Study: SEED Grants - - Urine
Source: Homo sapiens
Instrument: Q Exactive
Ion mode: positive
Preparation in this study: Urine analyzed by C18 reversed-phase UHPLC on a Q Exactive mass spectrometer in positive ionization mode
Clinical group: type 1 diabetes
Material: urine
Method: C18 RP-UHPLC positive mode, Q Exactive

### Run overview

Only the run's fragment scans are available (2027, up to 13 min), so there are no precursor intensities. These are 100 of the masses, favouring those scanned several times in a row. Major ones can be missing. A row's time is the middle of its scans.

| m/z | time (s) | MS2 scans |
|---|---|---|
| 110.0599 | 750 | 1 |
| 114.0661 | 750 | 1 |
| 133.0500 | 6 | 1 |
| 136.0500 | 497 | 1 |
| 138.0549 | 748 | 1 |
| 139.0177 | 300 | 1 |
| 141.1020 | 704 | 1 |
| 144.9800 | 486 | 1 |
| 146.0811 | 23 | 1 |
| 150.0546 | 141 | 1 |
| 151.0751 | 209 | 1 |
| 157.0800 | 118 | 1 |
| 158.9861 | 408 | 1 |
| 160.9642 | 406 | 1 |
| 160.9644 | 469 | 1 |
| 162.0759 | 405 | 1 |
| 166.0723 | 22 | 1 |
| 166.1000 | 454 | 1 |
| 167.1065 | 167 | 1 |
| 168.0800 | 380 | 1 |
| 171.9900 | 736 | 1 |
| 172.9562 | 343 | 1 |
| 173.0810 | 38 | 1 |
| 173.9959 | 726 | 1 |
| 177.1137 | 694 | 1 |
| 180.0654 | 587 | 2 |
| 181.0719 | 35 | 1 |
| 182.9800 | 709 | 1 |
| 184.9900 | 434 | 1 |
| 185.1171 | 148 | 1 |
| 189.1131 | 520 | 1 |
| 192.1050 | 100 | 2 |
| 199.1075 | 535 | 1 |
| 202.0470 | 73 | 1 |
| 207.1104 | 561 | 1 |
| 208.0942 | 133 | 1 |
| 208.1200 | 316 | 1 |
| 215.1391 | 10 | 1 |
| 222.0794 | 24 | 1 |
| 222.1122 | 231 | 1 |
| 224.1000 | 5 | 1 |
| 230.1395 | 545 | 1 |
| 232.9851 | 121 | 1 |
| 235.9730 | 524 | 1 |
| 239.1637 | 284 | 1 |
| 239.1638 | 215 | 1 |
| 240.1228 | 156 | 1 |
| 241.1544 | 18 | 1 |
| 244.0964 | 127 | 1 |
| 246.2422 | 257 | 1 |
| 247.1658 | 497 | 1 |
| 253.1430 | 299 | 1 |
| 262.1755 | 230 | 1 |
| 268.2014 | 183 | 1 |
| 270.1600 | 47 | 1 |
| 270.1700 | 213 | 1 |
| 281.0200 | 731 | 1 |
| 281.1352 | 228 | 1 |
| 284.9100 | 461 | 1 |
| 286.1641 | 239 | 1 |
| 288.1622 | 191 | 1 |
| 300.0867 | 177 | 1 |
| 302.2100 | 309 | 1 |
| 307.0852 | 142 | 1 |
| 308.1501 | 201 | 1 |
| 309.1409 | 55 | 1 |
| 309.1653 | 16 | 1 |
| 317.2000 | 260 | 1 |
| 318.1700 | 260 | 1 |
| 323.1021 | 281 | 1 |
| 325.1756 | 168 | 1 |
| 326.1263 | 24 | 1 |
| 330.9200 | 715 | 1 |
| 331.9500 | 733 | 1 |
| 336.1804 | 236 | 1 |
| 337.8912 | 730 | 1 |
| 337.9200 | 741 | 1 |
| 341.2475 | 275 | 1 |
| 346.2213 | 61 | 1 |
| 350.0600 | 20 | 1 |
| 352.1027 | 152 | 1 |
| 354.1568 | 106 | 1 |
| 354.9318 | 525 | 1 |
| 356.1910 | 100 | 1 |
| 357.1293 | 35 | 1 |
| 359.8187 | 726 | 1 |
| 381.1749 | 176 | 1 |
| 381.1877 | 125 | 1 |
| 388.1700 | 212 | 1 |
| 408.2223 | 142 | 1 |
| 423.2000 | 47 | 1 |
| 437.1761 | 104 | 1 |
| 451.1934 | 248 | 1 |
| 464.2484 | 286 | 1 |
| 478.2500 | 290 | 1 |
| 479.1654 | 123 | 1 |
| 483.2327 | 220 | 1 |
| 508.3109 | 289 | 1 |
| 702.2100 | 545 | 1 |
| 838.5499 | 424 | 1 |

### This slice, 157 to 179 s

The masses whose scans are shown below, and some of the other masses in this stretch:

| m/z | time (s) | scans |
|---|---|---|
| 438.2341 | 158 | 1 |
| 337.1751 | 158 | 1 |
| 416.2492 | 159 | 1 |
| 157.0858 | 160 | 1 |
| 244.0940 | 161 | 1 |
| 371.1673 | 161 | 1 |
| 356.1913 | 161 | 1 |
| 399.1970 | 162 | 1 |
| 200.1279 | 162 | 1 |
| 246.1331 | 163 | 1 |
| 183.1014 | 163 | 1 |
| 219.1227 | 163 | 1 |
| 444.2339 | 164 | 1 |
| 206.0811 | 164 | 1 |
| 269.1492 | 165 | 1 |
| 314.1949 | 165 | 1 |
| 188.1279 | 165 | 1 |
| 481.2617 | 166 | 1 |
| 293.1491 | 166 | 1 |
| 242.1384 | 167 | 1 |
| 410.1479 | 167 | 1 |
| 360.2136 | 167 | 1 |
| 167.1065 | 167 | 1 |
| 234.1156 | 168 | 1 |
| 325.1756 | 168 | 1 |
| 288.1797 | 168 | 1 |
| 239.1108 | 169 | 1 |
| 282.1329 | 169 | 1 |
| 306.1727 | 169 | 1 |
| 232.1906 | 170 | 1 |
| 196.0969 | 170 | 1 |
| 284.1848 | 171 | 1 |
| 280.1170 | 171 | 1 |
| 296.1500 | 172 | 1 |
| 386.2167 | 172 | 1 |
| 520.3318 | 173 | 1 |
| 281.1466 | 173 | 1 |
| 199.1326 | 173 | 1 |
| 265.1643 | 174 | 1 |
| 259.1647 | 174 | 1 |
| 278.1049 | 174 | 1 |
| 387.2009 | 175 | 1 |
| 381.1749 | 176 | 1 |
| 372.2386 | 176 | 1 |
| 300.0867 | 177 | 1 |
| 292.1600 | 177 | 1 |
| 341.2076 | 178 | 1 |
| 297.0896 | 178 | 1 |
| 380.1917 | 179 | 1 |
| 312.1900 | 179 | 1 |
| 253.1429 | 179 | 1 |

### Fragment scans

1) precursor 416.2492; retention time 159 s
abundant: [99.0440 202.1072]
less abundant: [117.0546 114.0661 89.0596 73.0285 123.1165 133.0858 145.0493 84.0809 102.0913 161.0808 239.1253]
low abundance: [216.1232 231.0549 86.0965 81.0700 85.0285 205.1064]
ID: Composition C17H38NO10+; not identified further. (p = 0.94).
Peaks:
- 73.0285 C3H5O2+
- 89.0596 C4H9O2+
- 99.0440 C5H7O2+
- 117.0546 C5H9O3+
- 123.1165 C9H15+
- 133.0858 C6H13O3+
- 145.0493 C6H9O4+
- 161.0808 C7H13O4+
- 202.1072 C9H16NO4+
- 216.1232 C10H18NO4+

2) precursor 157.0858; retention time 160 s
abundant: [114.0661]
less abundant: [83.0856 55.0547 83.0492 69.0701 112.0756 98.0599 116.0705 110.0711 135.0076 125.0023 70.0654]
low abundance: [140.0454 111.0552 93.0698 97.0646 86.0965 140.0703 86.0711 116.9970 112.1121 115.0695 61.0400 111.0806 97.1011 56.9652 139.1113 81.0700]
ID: Composition C8H13O3+; not identified further.

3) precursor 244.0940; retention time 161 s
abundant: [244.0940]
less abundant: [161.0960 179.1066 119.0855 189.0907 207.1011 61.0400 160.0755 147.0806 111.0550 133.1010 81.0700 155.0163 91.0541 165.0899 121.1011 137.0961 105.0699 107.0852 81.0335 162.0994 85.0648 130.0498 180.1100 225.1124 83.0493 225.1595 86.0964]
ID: Composition C12H15NNaO3+; not identified further. This ion alone may not settle the call. (p = 0.97).
Peaks:
- 81.0335 C5H5O+
- 81.0700 C6H9+
- 83.0493 C5H7O+
- 85.0648 C5H9O+
- 86.0964 C5H12N+
- 91.0541 C7H7+
- 105.0699 C8H9+
- 107.0852 C8H11+
- 119.0855 C9H11+
- 121.1011 C9H13+
- 130.0498 C5H8NO3+
- 133.1010 C10H13+
- 137.0961 C9H13O+
- 147.0806 C10H11O+ (C2H4NNaO2 lost)
- 160.0755 C10H10NO+ (C2H5NaO2 lost)
- 161.0960 C11H13O+ (CH2NNaO2 lost)
- 165.0899 C10H13O2+ (C2H2NNaO lost)
- 179.1066 C11H15O2+ (CNNaO lost)
- 189.0907 C12H13O2+ (H2NNaO lost)
- 207.1011 C12H15O3+ (NNa lost)
- 244.0940 C12H15NNaO3+ (precursor)

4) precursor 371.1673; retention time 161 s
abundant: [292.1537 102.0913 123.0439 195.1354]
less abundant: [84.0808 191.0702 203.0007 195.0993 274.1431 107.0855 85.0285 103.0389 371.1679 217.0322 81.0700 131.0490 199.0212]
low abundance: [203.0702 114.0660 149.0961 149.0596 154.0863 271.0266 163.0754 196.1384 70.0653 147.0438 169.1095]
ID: Mass differences fit C6H8O6 to 195.1354. Small ions: 123.0439 C7H7O2+, 107.0855 C8H11+, 103.0389 C4H7O3+, 102.0913 C5H12NO+, 85.0285 C4H5O2+, 84.0808 C5H10N+, 81.0700 C6H9+. Possible markers: 84.0808 (lysine or pipecolate immonium). Formula: undetermined. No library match.

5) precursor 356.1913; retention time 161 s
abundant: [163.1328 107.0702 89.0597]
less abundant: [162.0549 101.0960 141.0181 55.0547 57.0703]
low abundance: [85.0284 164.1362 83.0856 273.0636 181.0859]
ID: Ion C14H30NO9+, likely [M+NH4]+ of C14H26O9; structure open. (p = 0.99). Likely class: Organooxygen compounds.
Possible structures for C14H26O9 [M+NH4]+ (probability):
- 0.22 CCCCOCCOCCOC1OC(C(=O)O)C(O)C(O)C1O (in silico)
- 0.78 none of these
Peaks:
- 55.0547 C4H7+
- 57.0703 C4H9+
- 85.0284 C4H5O2+
- 89.0597 C4H9O2+
- 101.0960 C6H13O+
- 107.0702 C4H11O3+
- 141.0181 C6H5O4+
- 162.0549 C9H8NO2+
- 163.1328 C8H19O3+

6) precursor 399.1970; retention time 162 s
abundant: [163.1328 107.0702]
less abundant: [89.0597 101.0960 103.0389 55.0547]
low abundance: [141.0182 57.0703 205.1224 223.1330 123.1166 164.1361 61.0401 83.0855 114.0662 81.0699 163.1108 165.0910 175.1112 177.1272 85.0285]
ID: Ion formula probably C15H31N2O10+. This ion alone may not settle the call. (p = 0.86).
Peaks:
- 55.0547 C4H7+
- 57.0703 C4H9+
- 89.0597 C4H9O2+
- 101.0960 C6H13O+
- 103.0389 C4H7O3+
- 107.0702 C4H11O3+
- 141.0182 C6H5O4+
- 163.1328 C8H19O3+
- 205.1224 C13H17O2+

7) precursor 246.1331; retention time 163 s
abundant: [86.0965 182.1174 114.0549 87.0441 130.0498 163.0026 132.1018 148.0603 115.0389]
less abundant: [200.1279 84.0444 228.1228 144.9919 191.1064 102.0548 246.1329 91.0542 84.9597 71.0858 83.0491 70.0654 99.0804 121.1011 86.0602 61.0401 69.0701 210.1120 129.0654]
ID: Ion C11H20NO5+, likely [M+H]+ of C11H19NO5; structure open. (p = 1.00). Likely class: Carboxylic acids and derivatives.
Possible structures for C11H19NO5 [M+H]+ (probability):
- 0.16 2-(4-carboxybutanoylamino)-3-methylpentanoic acid, CCC(C)C(NC(=O)CCCC(=O)O)C(=O)O
- 0.84 none of these
Peaks:
- 69.0701 C5H9+
- 70.0654 C4H8N+
- 71.0858 C5H11+
- 83.0491 C5H7O+
- 84.0444 C4H6NO+
- 86.0602 C4H8NO+
- 86.0965 C5H12N+
- 87.0441 C4H7O2+
- 91.0542 C7H7+
- 99.0804 C6H11O+
- 102.0548 C4H8NO2+
- 114.0549 C5H8NO2+
- 115.0389 C5H7O3+
- 121.1011 C9H13+
- 130.0498 C5H8NO3+
- 132.1018 C6H14NO2+
- 148.0603 C5H10NO4+ (C6H10O lost)
- 182.1174 C10H16NO2+ (CH2O2 + H2O lost)
- 200.1279 C10H18NO3+ (CH2O2 lost)
- 210.1120 C11H16NO3+ (2 H2O lost)
- 228.1228 C11H18NO4+ (H2O lost)
- 246.1329 C11H20NO5+ (precursor)

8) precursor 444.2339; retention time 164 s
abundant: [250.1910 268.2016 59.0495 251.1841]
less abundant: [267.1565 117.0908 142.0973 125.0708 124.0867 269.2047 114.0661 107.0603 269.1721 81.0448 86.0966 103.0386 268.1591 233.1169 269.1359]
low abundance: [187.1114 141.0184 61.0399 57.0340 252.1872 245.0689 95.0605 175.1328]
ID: Ion C20H34N3O8+, likely [M+H]+ of C20H33N3O8; structure open. (p = 0.96).
Possible structures for C20H33N3O8 [M+H]+ (probability):
- 0.13 CCCCCCCC(=O)NC(COC1OC(C(=O)O)C(O)C(O)C1O)Cc1cnc[nH]1 (in silico)
- 0.87 none of these
Peaks:
- 59.0495 C3H7O+
- 81.0448 C4H5N2+
- 86.0966 C5H12N+
- 103.0386 C4H7O3+
- 107.0603 C6H7N2+
- 114.0661 C4H8N3O+
- 117.0908 C6H13O2+
- 124.0867 C6H10N3+
- 125.0708 C6H9N2O+
- 141.0184 C6H5O4+
- 142.0973 C6H12N3O+
- 187.1114 C13H15O+
- 233.1169 C14H17O3+
- 250.1910 C14H24N3O+
- 267.1565 C13H21N3O3+•
- 268.2016 C14H26N3O2+

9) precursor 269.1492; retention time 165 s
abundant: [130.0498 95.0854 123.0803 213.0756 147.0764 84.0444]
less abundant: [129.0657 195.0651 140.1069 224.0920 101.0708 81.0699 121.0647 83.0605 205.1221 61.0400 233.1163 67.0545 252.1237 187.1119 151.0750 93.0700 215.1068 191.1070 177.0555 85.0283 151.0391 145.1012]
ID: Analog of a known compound (CC=CC=CC(=O)NC(CCC(N)=O)C(=O)O); mass difference +28.0313, +C2H4. That gives C13H20N2O4 ([M+H]+). Treat the relationship as a lead only.
Peaks:
- 67.0545 C5H7+
- 81.0699 C6H9+
- 83.0605 C4H7N2+
- 84.0444 C4H6NO+
- 85.0283 C4H5O2+
- 95.0854 C7H11+
- 101.0708 C4H9N2O+
- 121.0647 C8H9O+
- 123.0803 C8H11O+
- 129.0657 C5H9N2O2+
- 130.0498 C5H8NO3+
- 140.1069 C8H14NO+
- 145.1012 C11H13+
- 147.0764 C5H11N2O3+
- 151.0750 C9H11O2+
- 191.1070 C12H15O2+ (CH6N2O2 lost)
- 224.0920 C11H14NO4+ (C2H7N lost)
- 252.1237 C13H18NO4+ (NH3 lost)

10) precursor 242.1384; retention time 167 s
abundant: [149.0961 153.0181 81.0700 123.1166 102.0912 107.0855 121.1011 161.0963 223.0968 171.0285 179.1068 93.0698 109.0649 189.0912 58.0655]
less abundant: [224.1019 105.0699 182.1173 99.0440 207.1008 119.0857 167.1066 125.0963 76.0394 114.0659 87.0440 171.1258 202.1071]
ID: Composition C12H20NO4+; not identified further. (p = 0.91).
Peaks:
- 58.0655 C3H8N+
- 76.0394 C2H6NO2+
- 81.0700 C6H9+
- 87.0440 C4H7O2+
- 93.0698 C7H9+
- 99.0440 C5H7O2+
- 102.0912 C5H12NO+
- 105.0699 C8H9+
- 107.0855 C8H11+
- 109.0649 C7H9O+
- 119.0857 C9H11+
- 121.1011 C9H13+
- 123.1166 C9H15+
- 125.0963 C8H13O+
- 149.0961 C10H13O+ (C2H7NO3 lost)
- 161.0963 C11H13O+
- 167.1066 C10H15O2+ (C2H5NO2 lost)
- 179.1068 C11H15O2+ (CH5NO2 lost)
- 182.1173 C10H16NO2+ (C2H4O2 lost)
- 189.0912 C12H13O2+ (2 H2O + NH3 lost)
- 202.1071 C9H16NO4+ (C3H4 lost)
- 207.1008 C12H15O3+ (H2O + NH3 lost)

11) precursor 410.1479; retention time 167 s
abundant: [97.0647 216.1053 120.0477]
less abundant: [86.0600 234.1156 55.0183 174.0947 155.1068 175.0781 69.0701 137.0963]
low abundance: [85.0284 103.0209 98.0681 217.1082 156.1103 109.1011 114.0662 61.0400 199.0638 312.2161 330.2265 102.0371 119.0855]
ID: Ion C16H28NO9S+, likely [M+H]+ of C16H27NO9S; structure open. (p = 0.95). Likely class: Fatty Acyls.
Peaks:
- 55.0183 C3H3O+
- 69.0701 C5H9+
- 86.0600 C4H8NO+
- 97.0647 C6H9O+
- 120.0477 C4H10NOS+
- 137.0963 C9H13O+
- 155.1068 C9H15O2+
- 174.0947 C8H16NOS+
- 175.0781 C8H15O2S+
- 216.1053 C10H18NO2S+
- 234.1156 C10H20NO3S+

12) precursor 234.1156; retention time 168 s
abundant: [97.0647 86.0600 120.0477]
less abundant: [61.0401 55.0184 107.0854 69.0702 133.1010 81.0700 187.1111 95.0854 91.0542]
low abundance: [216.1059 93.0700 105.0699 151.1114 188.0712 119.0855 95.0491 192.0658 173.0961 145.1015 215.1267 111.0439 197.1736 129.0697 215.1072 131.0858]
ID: Composition C10H20NO3S+; not identified further. (p = 0.99). Likely class: Fatty Acyls.
Peaks:
- 55.0184 C3H3O+
- 69.0702 C5H9+
- 81.0700 C6H9+
- 86.0600 C4H8NO+
- 91.0542 C7H7+
- 93.0700 C7H9+
- 95.0491 C6H7O+
- 95.0854 C7H11+
- 97.0647 C6H9O+
- 105.0699 C8H9+
- 107.0854 C8H11+
- 119.0855 C9H11+
- 120.0477 C4H10NOS+
- 133.1010 C10H13+
- 151.1114 C10H15O+
- 216.1059 C10H18NO2S+ (H2O lost)

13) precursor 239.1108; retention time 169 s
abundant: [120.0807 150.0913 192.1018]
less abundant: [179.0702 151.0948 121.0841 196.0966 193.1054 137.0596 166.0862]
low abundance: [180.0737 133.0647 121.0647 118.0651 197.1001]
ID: Tentatively N-Acetyl-O-methyltyrosine, COc1ccc(CC(NC(C)=O)C(=O)O)cc1 or a related isomer (C12H15NO4, [M+H]+). (p = 0.54) Likely class: Carboxylic acids and derivatives. The selected precursor is its M+1 isotope peak.

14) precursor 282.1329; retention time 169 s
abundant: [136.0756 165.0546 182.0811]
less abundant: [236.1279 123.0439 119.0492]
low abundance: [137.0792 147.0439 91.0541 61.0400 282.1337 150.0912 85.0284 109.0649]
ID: Ion C14H20NO5+, likely [M+H]+ of C14H19NO5; structure open. (p = 0.99). Likely class: Carboxylic acids and derivatives.
Possible structures for C14H19NO5 [M+H]+ (probability):
- 0.11 CC(C)C(O)C(=O)NC(Cc1ccc(O)cc1)C(=O)O (in silico)
- 0.89 none of these
Peaks:
- 119.0492 C8H7O+
- 123.0439 C7H7O2+
- 136.0756 C8H10NO+
- 165.0546 C9H9O3+
- 182.0811 C9H12NO3+
- 236.1279 C13H18NO3+ (CH2O2 lost)
- 282.1337 C14H20NO5+ (precursor)

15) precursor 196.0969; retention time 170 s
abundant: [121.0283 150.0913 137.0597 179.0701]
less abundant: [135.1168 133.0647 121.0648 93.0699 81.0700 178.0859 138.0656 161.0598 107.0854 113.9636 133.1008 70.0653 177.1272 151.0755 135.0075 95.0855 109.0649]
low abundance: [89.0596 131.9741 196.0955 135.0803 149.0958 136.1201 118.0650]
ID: Composition C10H14NO3+; not identified further. (p = 1.00).
Peaks:
- 70.0653 C4H8N+
- 81.0700 C6H9+
- 89.0596 C4H9O2+
- 93.0699 C7H9+
- 95.0855 C7H11+
- 107.0854 C8H11+ (C2H3NO3 lost)
- 109.0649 C7H9O+ (C3H5NO2 lost)
- 118.0650 C8H8N+ (C2H6O3 lost)
- 121.0283 C7H5O2+ (C3H9NO lost)
- 121.0648 C8H9O+ (C2H5NO2 lost)
- 133.0647 C9H9O+ (CH5NO2 lost)
- 135.0803 C9H11O+ (CH3NO2 lost)
- 137.0597 C8H9O2+ (C2H5NO lost)
- 150.0913 C9H12NO+ (CH2O2 lost)
- 151.0755 C9H11O2+ (CH3NO lost)
- 161.0598 C10H9O2+ (H2O + NH3 lost)
- 178.0859 C10H12NO2+ (H2O lost)
- 179.0701 C10H11O3+ (NH3 lost)
- 196.0955 C10H14NO3+ (precursor)

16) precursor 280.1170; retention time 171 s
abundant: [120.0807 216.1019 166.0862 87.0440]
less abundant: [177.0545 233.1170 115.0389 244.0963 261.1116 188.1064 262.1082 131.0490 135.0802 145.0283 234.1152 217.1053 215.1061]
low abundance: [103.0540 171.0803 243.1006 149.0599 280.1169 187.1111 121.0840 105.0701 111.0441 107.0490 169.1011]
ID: Ion C14H18NO5+, likely [M+H]+ of C14H17NO5; structure open. (p = 0.95).
Possible structures for C14H17NO5 [M+H]+ (probability):
- 0.14 5-[[(1S)-1-carboxy-2-phenylethyl]amino]-5-oxopentanoic acid, O=C(O)CCCC(=O)NC(Cc1ccccc1)C(=O)O
- 0.04 CC(CC(=O)NC(Cc1ccccc1)C(=O)O)C(=O)O (in silico)
- 0.04 CC(CC(=O)O)C(=O)NC(Cc1ccccc1)C(=O)O (in silico)
- 0.78 none of these
Peaks:
- 87.0440 C4H7O2+
- 115.0389 C5H7O3+
- 120.0807 C8H10N+
- 131.0490 C9H7O+
- 135.0802 C9H11O+
- 145.0283 C9H5O2+
- 166.0862 C9H12NO2+
- 177.0545 C10H9O3+
- 188.1064 C12H14NO+ (C2H4O4 lost)
- 216.1019 C13H14NO2+ (CH2O2 + H2O lost)
- 244.0963 C14H14NO3+ (2 H2O lost)
- 262.1082 C14H16NO4+ (H2O lost)
- 280.1169 C14H18NO5+ (precursor)

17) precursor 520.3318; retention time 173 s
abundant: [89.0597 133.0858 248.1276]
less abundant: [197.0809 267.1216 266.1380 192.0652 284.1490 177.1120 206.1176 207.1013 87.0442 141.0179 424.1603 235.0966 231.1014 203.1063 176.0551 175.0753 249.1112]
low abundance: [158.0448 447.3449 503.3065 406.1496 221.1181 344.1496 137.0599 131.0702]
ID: Composition C22H50NO12+; not identified further. (p = 0.97).
Peaks:
- 87.0442 C4H7O2+
- 89.0597 C4H9O2+
- 133.0858 C6H13O3+
- 141.0179 C6H5O4+
- 158.0448 C6H8NO4+
- 175.0753 C11H11O2+
- 176.0551 C6H10NO5+
- 177.1120 C8H17O4+
- 192.0652 C10H10NO3+
- 197.0809 C10H13O4+
- 203.1063 C13H15O2+
- 206.1176 C12H16NO2+
- 207.1013 C12H15O3+
- 231.1014 C14H15O3+
- 235.0966 C13H15O4+
- 248.1276 C14H18NO3+
- 249.1112 C14H17O4+
- 266.1380 C14H20NO4+
- 267.1216 C14H19O5+
- 284.1490 C14H22NO5+
- 503.3065 C22H47O12+ (NH3 lost)

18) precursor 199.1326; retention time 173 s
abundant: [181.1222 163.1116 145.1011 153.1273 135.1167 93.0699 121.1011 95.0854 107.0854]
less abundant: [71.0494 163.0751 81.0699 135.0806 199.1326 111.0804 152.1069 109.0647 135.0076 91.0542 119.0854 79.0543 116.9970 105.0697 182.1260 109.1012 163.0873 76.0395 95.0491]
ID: Ion C11H19O3+, likely [M+H]+ of C11H18O3; structure open. (p = 0.86).
Peaks:
- 71.0494 C4H7O+
- 79.0543 C6H7+
- 81.0699 C6H9+
- 91.0542 C7H7+
- 93.0699 C7H9+
- 95.0491 C6H7O+
- 95.0854 C7H11+
- 105.0697 C8H9+
- 107.0854 C8H11+ (C3H8O3 lost)
- 109.0647 C7H9O+ (C4H10O2 lost)
- 109.1012 C8H13+ (C3H6O3 lost)
- 111.0804 C7H11O+ (C4H8O2 lost)
- 119.0854 C9H11+
- 121.1011 C9H13+ (C2H6O3 lost)
- 135.0806 C9H11O+
- 135.1167 C10H15+ (CH2O2 + H2O lost)
- 145.1011 C11H13+ (3 H2O lost)
- 153.1273 C10H17O+ (CH2O2 lost)
- 163.1116 C11H15O+ (2 H2O lost)
- 181.1222 C11H17O2+ (H2O lost)
- 199.1326 C11H19O3+ (precursor)

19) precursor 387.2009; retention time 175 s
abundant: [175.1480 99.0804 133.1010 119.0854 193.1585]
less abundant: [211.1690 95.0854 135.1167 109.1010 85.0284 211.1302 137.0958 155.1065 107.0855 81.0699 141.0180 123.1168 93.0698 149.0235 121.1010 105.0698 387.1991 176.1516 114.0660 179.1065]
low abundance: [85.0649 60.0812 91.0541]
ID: Composition C19H31O8+; not identified further. (p = 0.99).
Peaks:
- 81.0699 C6H9+
- 85.0284 C4H5O2+
- 85.0649 C5H9O+
- 91.0541 C7H7+
- 93.0698 C7H9+
- 95.0854 C7H11+
- 99.0804 C6H11O+
- 105.0698 C8H9+
- 107.0855 C8H11+
- 109.1010 C8H13+
- 119.0854 C9H11+
- 121.1010 C9H13+
- 123.1168 C9H15+
- 133.1010 C10H13+
- 135.1167 C10H15+
- 137.0958 C9H13O+
- 141.0180 C6H5O4+
- 149.0235 C8H5O3+
- 155.1065 C9H15O2+
- 175.1480 C13H19+
- 179.1065 C11H15O2+
- 193.1585 C13H21O+
- 211.1690 C13H23O2+
- 387.1991 C19H31O8+ (precursor)

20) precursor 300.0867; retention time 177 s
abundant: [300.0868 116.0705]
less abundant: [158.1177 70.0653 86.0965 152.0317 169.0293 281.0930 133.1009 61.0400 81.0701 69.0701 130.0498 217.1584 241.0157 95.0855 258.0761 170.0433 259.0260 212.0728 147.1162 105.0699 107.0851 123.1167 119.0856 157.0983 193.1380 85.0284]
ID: Ion C11H19NNaO5S+, likely [M+Na]+ of C11H19NO5S; structure open. (p = 0.89). Likely class: Carboxylic acids and derivatives. This ion alone may not settle the call.
Peaks:
- 69.0701 C5H9+
- 70.0653 C4H8N+
- 81.0701 C6H9+
- 85.0284 C4H5O2+
- 86.0965 C5H12N+
- 95.0855 C7H11+
- 105.0699 C8H9+
- 107.0851 C8H11+
- 116.0705 C5H10NO2+
- 119.0856 C9H11+
- 123.1167 C9H15+
- 130.0498 C5H8NO3+
- 133.1009 C10H13+
- 147.1162 C11H15+
- 152.0317 C5H7NNaO3+
- 158.1177 C8H16NO2+
- 169.0293 C6H10NaO2S+
- 170.0433 C5H9NNaO4+
- 258.0761 C9H17NNaO4S+ (C2H2O lost)
- 300.0868 C11H19NNaO5S+ (precursor)

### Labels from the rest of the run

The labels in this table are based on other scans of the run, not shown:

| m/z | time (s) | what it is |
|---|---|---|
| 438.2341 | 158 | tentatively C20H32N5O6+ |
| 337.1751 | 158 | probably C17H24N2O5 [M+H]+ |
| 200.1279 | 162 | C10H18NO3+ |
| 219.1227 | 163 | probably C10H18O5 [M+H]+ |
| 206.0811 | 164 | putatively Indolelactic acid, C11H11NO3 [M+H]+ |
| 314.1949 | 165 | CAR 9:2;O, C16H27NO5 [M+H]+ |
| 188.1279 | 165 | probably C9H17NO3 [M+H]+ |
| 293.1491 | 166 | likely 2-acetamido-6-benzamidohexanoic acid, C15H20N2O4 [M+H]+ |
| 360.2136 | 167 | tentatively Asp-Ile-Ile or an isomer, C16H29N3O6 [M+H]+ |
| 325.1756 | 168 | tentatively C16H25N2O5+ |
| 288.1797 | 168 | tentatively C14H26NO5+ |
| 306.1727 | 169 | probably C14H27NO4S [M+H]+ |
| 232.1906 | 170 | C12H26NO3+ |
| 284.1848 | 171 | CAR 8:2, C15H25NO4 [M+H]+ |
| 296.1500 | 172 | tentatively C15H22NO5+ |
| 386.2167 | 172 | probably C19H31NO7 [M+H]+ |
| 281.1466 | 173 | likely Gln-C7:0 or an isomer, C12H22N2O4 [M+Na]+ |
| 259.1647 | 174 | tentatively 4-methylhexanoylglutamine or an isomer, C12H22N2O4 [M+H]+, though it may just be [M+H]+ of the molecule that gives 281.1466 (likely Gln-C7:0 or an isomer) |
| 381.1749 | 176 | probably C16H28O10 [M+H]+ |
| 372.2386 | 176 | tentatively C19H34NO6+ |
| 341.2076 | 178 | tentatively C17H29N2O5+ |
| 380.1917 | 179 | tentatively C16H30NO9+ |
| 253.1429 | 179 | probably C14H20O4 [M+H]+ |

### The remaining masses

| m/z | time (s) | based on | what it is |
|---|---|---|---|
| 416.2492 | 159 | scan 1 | C17H38NO10+ |
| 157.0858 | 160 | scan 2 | probably C8H13O3+ |
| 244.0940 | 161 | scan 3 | probably C12H15NNaO3+ |
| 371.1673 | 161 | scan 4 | unknown |
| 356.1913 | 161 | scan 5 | probably C14H26O9 [M+NH4]+ |
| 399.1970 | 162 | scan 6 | tentatively C15H31N2O10+ |
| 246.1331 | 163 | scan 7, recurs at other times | probably C11H19NO5 [M+H]+ (perhaps background, or a peak's tail) |
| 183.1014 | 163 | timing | probably [M+H-2H2O]+ of the molecule that gives 219.1227 (C10H18O5) |
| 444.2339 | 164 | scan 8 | probably C20H33N3O8 [M+H]+ |
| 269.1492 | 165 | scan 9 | probably C13H20N2O4 [M+H]+ |
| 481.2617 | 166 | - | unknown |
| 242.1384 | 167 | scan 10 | C12H20NO4+ |
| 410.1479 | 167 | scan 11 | probably C16H27NO9S [M+H]+ |
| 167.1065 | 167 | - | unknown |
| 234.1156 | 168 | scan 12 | C10H20NO3S+ |
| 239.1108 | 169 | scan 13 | perhaps an isotope peak of C12H16NO4+ |
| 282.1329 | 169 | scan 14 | probably C14H19NO5 [M+H]+ |
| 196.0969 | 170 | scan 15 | C10H14NO3+ |
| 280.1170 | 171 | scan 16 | probably C14H17NO5 [M+H]+ |
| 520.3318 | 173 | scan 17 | C22H50NO12+ |
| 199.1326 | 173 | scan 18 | probably C11H18O3 [M+H]+ |
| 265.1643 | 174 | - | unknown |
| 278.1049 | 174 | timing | probably [M+H]+ of the molecule that gives 300.0867 (C11H19NO5S) |
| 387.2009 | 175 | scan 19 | C19H31O8+ |
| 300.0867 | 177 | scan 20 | probably C11H19NO5S [M+Na]+ |
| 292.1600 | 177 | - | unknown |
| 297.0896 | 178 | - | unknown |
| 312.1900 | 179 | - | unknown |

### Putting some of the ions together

- At 163 s, 2 masses probably come from one molecule, C10H18O5: 219.1227 [M+H]+ and 183.1014 [M+H-2H2O]+.
- At 177 s, 2 masses probably come from one molecule, C11H19NO5S: 300.0867 [M+Na]+ and 278.1049 [M+H]+.